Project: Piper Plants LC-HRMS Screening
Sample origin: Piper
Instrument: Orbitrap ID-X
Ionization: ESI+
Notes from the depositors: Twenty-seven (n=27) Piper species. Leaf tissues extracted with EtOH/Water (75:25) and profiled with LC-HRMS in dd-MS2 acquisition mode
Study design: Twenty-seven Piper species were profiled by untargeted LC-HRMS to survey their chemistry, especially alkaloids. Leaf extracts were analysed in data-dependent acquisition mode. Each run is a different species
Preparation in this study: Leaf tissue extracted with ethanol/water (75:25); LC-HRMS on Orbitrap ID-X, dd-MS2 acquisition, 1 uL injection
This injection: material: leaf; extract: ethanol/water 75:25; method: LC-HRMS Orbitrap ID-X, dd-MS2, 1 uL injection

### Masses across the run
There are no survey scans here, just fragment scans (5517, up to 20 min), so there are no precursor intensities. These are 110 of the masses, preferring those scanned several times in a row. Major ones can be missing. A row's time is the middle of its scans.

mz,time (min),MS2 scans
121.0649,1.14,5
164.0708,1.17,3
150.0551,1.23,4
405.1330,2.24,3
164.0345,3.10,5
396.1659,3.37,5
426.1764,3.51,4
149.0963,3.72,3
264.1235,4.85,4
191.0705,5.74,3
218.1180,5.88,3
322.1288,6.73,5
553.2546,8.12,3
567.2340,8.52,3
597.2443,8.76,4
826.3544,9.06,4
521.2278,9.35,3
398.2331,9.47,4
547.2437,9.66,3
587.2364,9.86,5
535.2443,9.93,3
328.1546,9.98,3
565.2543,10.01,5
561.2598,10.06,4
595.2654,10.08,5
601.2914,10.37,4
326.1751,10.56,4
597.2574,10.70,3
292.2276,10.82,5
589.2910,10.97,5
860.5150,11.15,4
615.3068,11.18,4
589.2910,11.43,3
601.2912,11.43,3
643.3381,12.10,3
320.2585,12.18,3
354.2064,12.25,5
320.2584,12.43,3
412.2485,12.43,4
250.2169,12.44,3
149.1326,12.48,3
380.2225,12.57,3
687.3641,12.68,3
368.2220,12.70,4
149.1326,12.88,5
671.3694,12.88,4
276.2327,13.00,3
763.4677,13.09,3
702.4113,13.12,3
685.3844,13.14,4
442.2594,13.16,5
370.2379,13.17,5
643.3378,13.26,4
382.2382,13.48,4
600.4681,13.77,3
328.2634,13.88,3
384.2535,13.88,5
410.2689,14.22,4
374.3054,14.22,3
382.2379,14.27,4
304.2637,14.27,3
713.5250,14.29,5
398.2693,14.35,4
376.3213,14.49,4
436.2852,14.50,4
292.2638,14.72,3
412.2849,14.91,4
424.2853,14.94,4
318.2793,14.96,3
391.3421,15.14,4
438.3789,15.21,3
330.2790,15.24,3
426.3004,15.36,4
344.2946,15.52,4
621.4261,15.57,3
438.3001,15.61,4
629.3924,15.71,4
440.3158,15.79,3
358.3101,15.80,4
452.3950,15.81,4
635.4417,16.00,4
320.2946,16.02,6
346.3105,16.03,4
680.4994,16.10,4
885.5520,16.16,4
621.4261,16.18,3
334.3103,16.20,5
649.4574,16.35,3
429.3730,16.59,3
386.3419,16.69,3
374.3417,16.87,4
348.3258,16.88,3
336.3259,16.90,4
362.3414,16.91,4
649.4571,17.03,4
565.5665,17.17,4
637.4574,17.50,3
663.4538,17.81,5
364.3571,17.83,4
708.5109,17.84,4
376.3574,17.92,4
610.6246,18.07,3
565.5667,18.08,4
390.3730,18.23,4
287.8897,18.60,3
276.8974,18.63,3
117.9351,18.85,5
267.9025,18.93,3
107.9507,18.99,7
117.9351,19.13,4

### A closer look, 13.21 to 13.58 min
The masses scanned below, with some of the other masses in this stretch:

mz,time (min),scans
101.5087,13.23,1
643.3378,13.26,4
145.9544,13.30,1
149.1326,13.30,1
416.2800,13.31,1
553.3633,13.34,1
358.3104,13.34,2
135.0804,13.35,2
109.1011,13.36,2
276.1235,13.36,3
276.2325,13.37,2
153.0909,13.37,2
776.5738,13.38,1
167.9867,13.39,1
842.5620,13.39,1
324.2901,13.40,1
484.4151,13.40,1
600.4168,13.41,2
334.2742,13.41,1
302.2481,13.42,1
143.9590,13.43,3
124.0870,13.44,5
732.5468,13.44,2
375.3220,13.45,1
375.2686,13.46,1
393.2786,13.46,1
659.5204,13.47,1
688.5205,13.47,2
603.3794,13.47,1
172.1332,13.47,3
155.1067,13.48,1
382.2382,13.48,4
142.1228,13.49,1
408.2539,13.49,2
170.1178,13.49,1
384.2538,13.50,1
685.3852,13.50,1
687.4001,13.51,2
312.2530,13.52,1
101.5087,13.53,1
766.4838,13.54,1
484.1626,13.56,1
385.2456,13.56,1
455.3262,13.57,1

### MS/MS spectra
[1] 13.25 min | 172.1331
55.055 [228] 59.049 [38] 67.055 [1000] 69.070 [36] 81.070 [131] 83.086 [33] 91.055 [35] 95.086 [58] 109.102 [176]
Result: Ion formula C9H18NO2+; adduct and structure open.
Peaks:
  m/z 55.055 C4H7+
  m/z 67.055 C5H7+
  m/z 81.070 C6H9+ (loss of C3H9NO2)
  m/z 95.086 C7H11+ (loss of C2H7NO2)
  m/z 109.102 C8H13+ (loss of CH5NO2)

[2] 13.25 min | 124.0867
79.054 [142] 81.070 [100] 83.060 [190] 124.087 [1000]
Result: Ion formula C6H10N3+; adduct and structure open.

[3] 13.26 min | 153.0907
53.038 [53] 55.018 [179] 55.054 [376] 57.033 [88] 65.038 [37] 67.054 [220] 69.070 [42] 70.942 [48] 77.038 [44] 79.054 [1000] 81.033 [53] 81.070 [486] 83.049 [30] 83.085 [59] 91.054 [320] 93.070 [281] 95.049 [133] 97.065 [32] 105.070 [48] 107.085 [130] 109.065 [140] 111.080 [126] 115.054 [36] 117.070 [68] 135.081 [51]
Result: C9H13O2+; most likely C9H12O2 as [M+H]+. No structure assigned.
Peaks:
  m/z 53.038 C4H5+
  m/z 55.018 C3H3O+ (loss of C6H10O)
  m/z 55.054 C4H7+ (loss of C5H6O2)
  m/z 57.033 C3H5O+ (loss of C6H8O)
  m/z 67.054 C5H7+ (loss of C4H6O2)
  m/z 69.070 C5H9+ (loss of C4H4O2)
  m/z 77.038 C6H5+ (loss of C3H8O2)
  m/z 79.054 C6H7+ (loss of C3H6O2)
  m/z 81.033 C5H5O+ (loss of C4H8O)
  m/z 81.070 C6H9+ (loss of C3H4O2)
  m/z 83.085 C6H11+ (loss of C3H2O2)
  m/z 91.054 C7H7+ (loss of C2H6O2)
  m/z 93.070 C7H9+ (loss of C2H4O2)
  m/z 95.049 C6H7O+ (loss of C3H6O)
  m/z 105.070 C8H9+ (loss of CH4O2)
  m/z 107.085 C8H11+ (loss of CH2O2)
  m/z 109.065 C7H9O+ (loss of C2H4O)
  m/z 111.080 C7H11O+ (loss of C2H2O)
  m/z 117.070 C9H9+ (loss of 2 H2O)
  m/z 135.081 C9H11O+ (loss of H2O)

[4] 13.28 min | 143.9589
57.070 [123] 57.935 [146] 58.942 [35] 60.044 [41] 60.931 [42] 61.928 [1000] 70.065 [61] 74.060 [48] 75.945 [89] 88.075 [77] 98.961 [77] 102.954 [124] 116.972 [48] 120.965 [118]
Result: Likely inorganic or metal-containing ion.

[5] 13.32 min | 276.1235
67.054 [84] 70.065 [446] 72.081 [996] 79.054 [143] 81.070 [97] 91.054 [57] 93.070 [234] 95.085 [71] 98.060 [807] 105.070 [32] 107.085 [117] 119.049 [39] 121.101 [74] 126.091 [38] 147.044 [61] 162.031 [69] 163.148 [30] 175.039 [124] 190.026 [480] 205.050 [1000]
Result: Ion formula C15H18NO4+; adduct and structure open. Class: Benzodioxoles.
Peaks:
  m/z 67.054 C5H7+
  m/z 70.065 C4H8N+
  m/z 72.081 C4H10N+
  m/z 79.054 C6H7+
  m/z 81.070 C6H9+
  m/z 91.054 C7H7+
  m/z 93.070 C7H9+
  m/z 95.085 C7H11+
  m/z 98.060 C5H8NO+
  m/z 107.085 C8H11+
  m/z 121.101 C9H13+
  m/z 147.044 C9H7O2+
  m/z 175.039 C10H7O3+
  m/z 190.026 C10H6O4+•
  m/z 205.050 C11H9O4+ (loss of C4H9N)

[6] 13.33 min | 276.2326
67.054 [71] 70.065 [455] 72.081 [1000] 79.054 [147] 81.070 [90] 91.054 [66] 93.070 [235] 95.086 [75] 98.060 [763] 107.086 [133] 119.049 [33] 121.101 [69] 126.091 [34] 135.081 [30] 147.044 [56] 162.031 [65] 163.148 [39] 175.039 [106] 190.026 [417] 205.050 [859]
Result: Tentatively the lipid FA 14:3 amide of pyrrolidine (C18H29NO, [M+H]+).
Peaks:
  m/z 67.054 C5H7+
  m/z 70.065 C4H8N+
  m/z 72.081 C4H10N+
  m/z 79.054 C6H7+
  m/z 81.070 C6H9+
  m/z 91.054 C7H7+
  m/z 93.070 C7H9+
  m/z 95.086 C7H11+
  m/z 98.060 C5H8NO+
  m/z 107.086 C8H11+
  m/z 121.101 C9H13+

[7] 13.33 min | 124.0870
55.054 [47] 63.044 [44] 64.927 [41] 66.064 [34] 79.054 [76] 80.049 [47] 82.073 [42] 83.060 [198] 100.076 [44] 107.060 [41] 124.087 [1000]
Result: Ion formula C6H10N3+; adduct and structure open.
Peaks:
  m/z 55.054 C4H7+ (loss of C2H3N3)
  m/z 80.049 C5H6N+ (loss of CH4N2)
  m/z 83.060 C4H7N2+ (loss of C2H3N)
  m/z 107.060 C6H7N2+ (loss of NH3)
  m/z 124.087 precursor

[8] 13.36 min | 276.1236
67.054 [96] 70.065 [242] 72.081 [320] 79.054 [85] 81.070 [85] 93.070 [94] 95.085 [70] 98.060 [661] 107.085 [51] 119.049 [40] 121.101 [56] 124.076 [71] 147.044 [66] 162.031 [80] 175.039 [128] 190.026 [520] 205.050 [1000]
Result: Ion formula C15H18NO4+; adduct and structure open. Class: Benzodioxoles.
Peaks:
  m/z 67.054 C5H7+
  m/z 70.065 C4H8N+
  m/z 72.081 C4H10N+
  m/z 79.054 C6H7+
  m/z 81.070 C6H9+
  m/z 93.070 C7H9+
  m/z 95.085 C7H11+
  m/z 98.060 C5H8NO+
  m/z 107.085 C8H11+
  m/z 121.101 C9H13+
  m/z 124.076 C7H10NO+
  m/z 147.044 C9H7O2+
  m/z 175.039 C10H7O3+
  m/z 190.026 C10H6O4+•
  m/z 205.050 C11H9O4+ (loss of C4H9N)

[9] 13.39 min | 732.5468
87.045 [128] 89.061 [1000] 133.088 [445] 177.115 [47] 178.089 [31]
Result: Ion formula C36H78NO13+; adduct and structure open. A better scan would help confirm this.

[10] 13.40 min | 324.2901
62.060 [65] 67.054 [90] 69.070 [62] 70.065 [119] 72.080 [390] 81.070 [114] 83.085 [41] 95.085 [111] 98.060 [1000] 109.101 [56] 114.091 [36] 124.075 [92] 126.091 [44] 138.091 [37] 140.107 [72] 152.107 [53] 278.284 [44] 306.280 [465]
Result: Tentatively the lipid FA 16:1;O amide of pyrrolidine (C20H37NO2, [M+H]+).
Peaks:
  m/z 62.060 C2H8NO+
  m/z 67.054 C5H7+
  m/z 69.070 C5H9+
  m/z 70.065 C4H8N+
  m/z 72.080 C4H10N+
  m/z 81.070 C6H9+
  m/z 83.085 C6H11+
  m/z 95.085 C7H11+
  m/z 98.060 C5H8NO+
  m/z 109.101 C8H13+
  m/z 124.075 C7H10NO+
  m/z 126.091 C7H12NO+
  m/z 140.107 C8H14NO+
  m/z 152.107 C9H14NO+
  m/z 278.284 C19H36N+ (loss of CH2O2)
  m/z 306.280 C20H36NO+ (loss of H2O)

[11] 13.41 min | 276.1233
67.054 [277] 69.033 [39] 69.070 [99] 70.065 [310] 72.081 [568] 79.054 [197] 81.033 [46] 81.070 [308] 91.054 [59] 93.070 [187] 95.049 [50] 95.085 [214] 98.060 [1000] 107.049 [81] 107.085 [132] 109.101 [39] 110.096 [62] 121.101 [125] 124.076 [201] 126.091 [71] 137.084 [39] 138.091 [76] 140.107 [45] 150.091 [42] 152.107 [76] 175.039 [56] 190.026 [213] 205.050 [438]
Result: Ion formula C15H18NO4+; adduct and structure open. Class: Benzodioxoles.
Peaks:
  m/z 67.054 C5H7+
  m/z 69.070 C5H9+
  m/z 70.065 C4H8N+
  m/z 72.081 C4H10N+
  m/z 79.054 C6H7+
  m/z 81.033 C5H5O+
  m/z 81.070 C6H9+
  m/z 91.054 C7H7+
  m/z 93.070 C7H9+
  m/z 95.049 C6H7O+
  m/z 95.085 C7H11+
  m/z 98.060 C5H8NO+
  m/z 107.049 C7H7O+
  m/z 107.085 C8H11+
  m/z 110.096 C7H12N+
  m/z 121.101 C9H13+
  m/z 124.076 C7H10NO+
  m/z 126.091 C7H12NO+
  m/z 138.091 C8H12NO+
  m/z 140.107 C8H14NO+
  m/z 150.091 C9H12NO+
  m/z 152.107 C9H14NO+
  m/z 175.039 C10H7O3+
  m/z 190.026 C10H6O4+•
  m/z 205.050 C11H9O4+ (loss of C4H9N)

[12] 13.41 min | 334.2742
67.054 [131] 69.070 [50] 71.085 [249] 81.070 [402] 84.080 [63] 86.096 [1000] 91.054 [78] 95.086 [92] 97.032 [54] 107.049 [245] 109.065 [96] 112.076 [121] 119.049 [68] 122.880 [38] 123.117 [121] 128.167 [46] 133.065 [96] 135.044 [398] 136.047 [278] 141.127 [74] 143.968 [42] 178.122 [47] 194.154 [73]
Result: Ion formula C21H36NO2+; adduct and structure open.
Peaks:
  m/z 67.054 C5H7+
  m/z 69.070 C5H9+
  m/z 71.085 C5H11+
  m/z 81.070 C6H9+
  m/z 84.080 C5H10N+
  m/z 86.096 C5H12N+
  m/z 91.054 C7H7+
  m/z 95.086 C7H11+
  m/z 107.049 C7H7O+
  m/z 109.065 C7H9O+
  m/z 112.076 C6H10NO+
  m/z 119.049 C8H7O+
  m/z 123.117 C9H15+
  m/z 133.065 C9H9O+
  m/z 135.044 C8H7O2+
  m/z 141.127 C9H17O+
  m/z 178.122 C11H16NO+
  m/z 194.154 C12H20NO+

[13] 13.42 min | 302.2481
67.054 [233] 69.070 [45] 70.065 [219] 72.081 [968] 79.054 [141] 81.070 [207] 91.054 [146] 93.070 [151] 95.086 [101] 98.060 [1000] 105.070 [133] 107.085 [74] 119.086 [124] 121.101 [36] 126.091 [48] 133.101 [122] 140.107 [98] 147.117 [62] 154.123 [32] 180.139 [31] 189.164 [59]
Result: Ion formula C20H32NO+; adduct and structure open. Class: Pyrrolidines.
Peaks:
  m/z 67.054 C5H7+
  m/z 69.070 C5H9+
  m/z 70.065 C4H8N+
  m/z 72.081 C4H10N+
  m/z 79.054 C6H7+
  m/z 81.070 C6H9+
  m/z 91.054 C7H7+
  m/z 93.070 C7H9+
  m/z 95.086 C7H11+
  m/z 98.060 C5H8NO+
  m/z 105.070 C8H9+
  m/z 107.085 C8H11+
  m/z 119.086 C9H11+
  m/z 126.091 C7H12NO+
  m/z 133.101 C10H13+
  m/z 140.107 C8H14NO+
  m/z 147.117 C11H15+
  m/z 189.164 C14H21+

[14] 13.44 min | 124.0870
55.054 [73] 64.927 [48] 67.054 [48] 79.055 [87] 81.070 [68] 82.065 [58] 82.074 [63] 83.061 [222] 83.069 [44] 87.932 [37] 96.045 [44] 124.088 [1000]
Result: Tentative formulas, best first: C6H10N3+ 0.59. Assuming C6H10N3+: assigned product ions: 83.061 C4H7N2+, 82.065 C5H8N+, 67.054 C5H7+, 55.054 C4H7+. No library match.

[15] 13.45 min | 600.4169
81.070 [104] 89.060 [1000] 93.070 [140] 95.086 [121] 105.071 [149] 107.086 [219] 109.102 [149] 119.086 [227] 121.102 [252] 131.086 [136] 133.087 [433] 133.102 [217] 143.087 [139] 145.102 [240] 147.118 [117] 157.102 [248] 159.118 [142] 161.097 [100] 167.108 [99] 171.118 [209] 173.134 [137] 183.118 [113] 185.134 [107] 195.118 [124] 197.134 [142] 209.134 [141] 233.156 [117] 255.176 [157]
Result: By mass alone: 95.086 C7H11+, 93.070 C7H9+, 89.060 C4H9O2+, 81.070 C6H9+. Often a marker: 89.060 (polyethylene glycol unit); isomers are possible. No confident formula. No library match.

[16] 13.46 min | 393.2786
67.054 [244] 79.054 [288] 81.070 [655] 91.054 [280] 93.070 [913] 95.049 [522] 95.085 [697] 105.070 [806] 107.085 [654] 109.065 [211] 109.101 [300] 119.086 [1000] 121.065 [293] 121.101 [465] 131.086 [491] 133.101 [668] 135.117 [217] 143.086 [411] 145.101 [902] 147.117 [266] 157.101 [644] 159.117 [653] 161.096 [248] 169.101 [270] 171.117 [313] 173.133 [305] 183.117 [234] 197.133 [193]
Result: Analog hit: 21,21-O-dihydroophiobolin G | CC(C)=CC=CC(C)C1CCC2(C)CC3C(C)=CC(=O)C3C(CO)=CCC12 | [M+H-H2O]+ | delta +42.0106 | +C2H2O. Ion formula C27H37O2+. The scaffold is a hypothesis.
Peaks:
  m/z 67.054 C5H7+
  m/z 79.054 C6H7+
  m/z 81.070 C6H9+
  m/z 91.054 C7H7+
  m/z 93.070 C7H9+
  m/z 95.049 C6H7O+
  m/z 95.085 C7H11+
  m/z 105.070 C8H9+
  m/z 107.085 C8H11+
  m/z 109.065 C7H9O+
  m/z 109.101 C8H13+
  m/z 119.086 C9H11+
  m/z 121.065 C8H9O+
  m/z 121.101 C9H13+
  m/z 131.086 C10H11+
  m/z 133.101 C10H13+
  m/z 135.117 C10H15+
  m/z 143.086 C11H11+
  m/z 145.101 C11H13+
  m/z 147.117 C11H15+
  m/z 157.101 C12H13+
  m/z 159.117 C12H15+
  m/z 161.096 C11H13O+
  m/z 169.101 C13H13+
  m/z 171.117 C13H15+
  m/z 173.133 C13H17+
  m/z 183.117 C14H15+
  m/z 197.133 C15H17+

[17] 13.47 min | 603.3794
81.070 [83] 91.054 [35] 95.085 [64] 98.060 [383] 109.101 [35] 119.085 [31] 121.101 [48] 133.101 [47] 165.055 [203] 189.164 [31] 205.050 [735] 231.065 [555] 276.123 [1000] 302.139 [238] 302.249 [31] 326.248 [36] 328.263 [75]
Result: Ion formula C37H51N2O5+; adduct and structure open.
Peaks:
  m/z 81.070 C6H9+
  m/z 95.085 C7H11+
  m/z 98.060 C5H8NO+
  m/z 121.101 C9H13+
  m/z 133.101 C10H13+
  m/z 165.055 C9H9O3+
  m/z 205.050 C11H9O4+
  m/z 231.065 C13H11O4+
  m/z 276.123 C15H18NO4+
  m/z 302.139 C17H20NO4+
  m/z 328.263 C22H34NO+

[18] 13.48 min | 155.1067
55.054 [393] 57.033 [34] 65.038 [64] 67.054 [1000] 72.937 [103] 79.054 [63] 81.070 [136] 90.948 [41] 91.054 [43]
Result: Ion formula C9H15O2+; adduct and structure open.
Peaks:
  m/z 55.054 C4H7+
  m/z 65.038 C5H5+ (loss of C4H10O2)
  m/z 67.054 C5H7+ (loss of C4H8O2)
  m/z 79.054 C6H7+ (loss of C3H8O2)
  m/z 81.070 C6H9+ (loss of C3H6O2)
  m/z 91.054 C7H7+

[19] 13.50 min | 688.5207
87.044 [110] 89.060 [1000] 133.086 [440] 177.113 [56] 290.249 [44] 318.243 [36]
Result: C34H74NO12+; most likely C34H70O12 as [M+NH4]+. No structure assigned.
Ranked candidates for C34H70O12 [M+NH4]+:
  CCCCCCCCCCCCOCCOCCOCCOCCOCCOCCOCCOCCOCCOCCOCCO 32%
  CCCCCCCCCCC(C)OCCOCCOCCOCCOCCOCCOCCOCCOCCOCCOCCO (in silico) 4%
  something else 64%
Peaks:
  m/z 87.044 C4H7O2+
  m/z 89.060 C4H9O2+
  m/z 133.086 C6H13O3+
  m/z 177.113 C8H17O4+
  m/z 290.249 C19H32NO+

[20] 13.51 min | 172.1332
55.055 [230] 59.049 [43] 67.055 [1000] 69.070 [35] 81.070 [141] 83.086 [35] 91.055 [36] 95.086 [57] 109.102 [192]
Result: Ion formula C9H18NO2+; adduct and structure open.
Peaks:
  m/z 55.055 C4H7+
  m/z 59.049 C3H7O+
  m/z 67.055 C5H7+
  m/z 81.070 C6H9+ (loss of C3H9NO2)
  m/z 95.086 C7H11+ (loss of C2H7NO2)
  m/z 109.102 C8H13+ (loss of CH5NO2)

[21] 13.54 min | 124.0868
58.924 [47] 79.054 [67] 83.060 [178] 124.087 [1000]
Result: Ion formula C6H10N3+; adduct and structure open.
Peaks:
  m/z 83.060 C4H7N2+ (loss of C2H3N)
  m/z 124.087 precursor

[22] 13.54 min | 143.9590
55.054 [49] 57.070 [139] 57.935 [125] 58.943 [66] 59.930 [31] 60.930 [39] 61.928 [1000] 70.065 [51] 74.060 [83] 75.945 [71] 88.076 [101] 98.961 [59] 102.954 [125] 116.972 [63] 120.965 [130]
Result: Likely inorganic or metal-containing ion.

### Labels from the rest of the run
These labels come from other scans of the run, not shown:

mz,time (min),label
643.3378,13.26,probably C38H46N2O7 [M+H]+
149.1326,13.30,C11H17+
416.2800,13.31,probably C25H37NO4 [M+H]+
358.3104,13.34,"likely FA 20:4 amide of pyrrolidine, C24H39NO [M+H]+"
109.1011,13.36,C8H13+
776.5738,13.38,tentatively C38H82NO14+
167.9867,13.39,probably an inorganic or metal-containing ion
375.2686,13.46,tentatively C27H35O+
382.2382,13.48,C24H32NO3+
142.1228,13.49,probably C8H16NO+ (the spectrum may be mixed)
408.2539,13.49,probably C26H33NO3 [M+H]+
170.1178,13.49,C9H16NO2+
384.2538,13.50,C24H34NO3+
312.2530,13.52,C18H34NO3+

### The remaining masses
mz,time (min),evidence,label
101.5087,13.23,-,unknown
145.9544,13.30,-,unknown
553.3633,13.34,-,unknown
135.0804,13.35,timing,probably [M+H-H2O]+ of the molecule that gives 153.0909 (C9H12O2)
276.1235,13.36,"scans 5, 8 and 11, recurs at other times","C15H18NO4+ (perhaps background, or a peak's tail)"
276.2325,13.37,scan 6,"tentatively FA 14:3 amide of pyrrolidine, C18H29NO [M+H]+"
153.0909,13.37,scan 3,probably C9H12O2 [M+H]+
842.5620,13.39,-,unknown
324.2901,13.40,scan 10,"tentatively FA 16:1;O amide of pyrrolidine, C20H37NO2 [M+H]+"
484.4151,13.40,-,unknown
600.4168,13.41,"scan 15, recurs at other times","unknown (perhaps background, or a peak's tail)"
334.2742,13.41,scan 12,C21H36NO2+
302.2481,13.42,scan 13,C20H32NO+
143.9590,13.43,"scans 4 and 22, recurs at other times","probably an inorganic or metal-containing ion (perhaps background, or a peak's tail)"
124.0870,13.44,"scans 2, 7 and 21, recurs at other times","probably C6H10N3+ (perhaps background, or a peak's tail)"
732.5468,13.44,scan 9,probably C36H78NO13+
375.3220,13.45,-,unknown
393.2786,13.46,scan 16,C27H37O2+
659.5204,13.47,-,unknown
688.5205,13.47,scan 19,probably C34H70O12 [M+NH4]+
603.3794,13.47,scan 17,C37H51N2O5+
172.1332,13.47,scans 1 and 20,C9H18NO2+
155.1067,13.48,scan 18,C9H15O2+
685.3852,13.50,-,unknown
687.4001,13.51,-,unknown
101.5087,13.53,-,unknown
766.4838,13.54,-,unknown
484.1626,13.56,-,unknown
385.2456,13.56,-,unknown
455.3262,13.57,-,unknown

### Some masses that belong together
- At 13.37 min, 2 masses probably come from one molecule, C9H12O2: 153.0909 [M+H]+ and 135.0804 [M+H-H2O]+.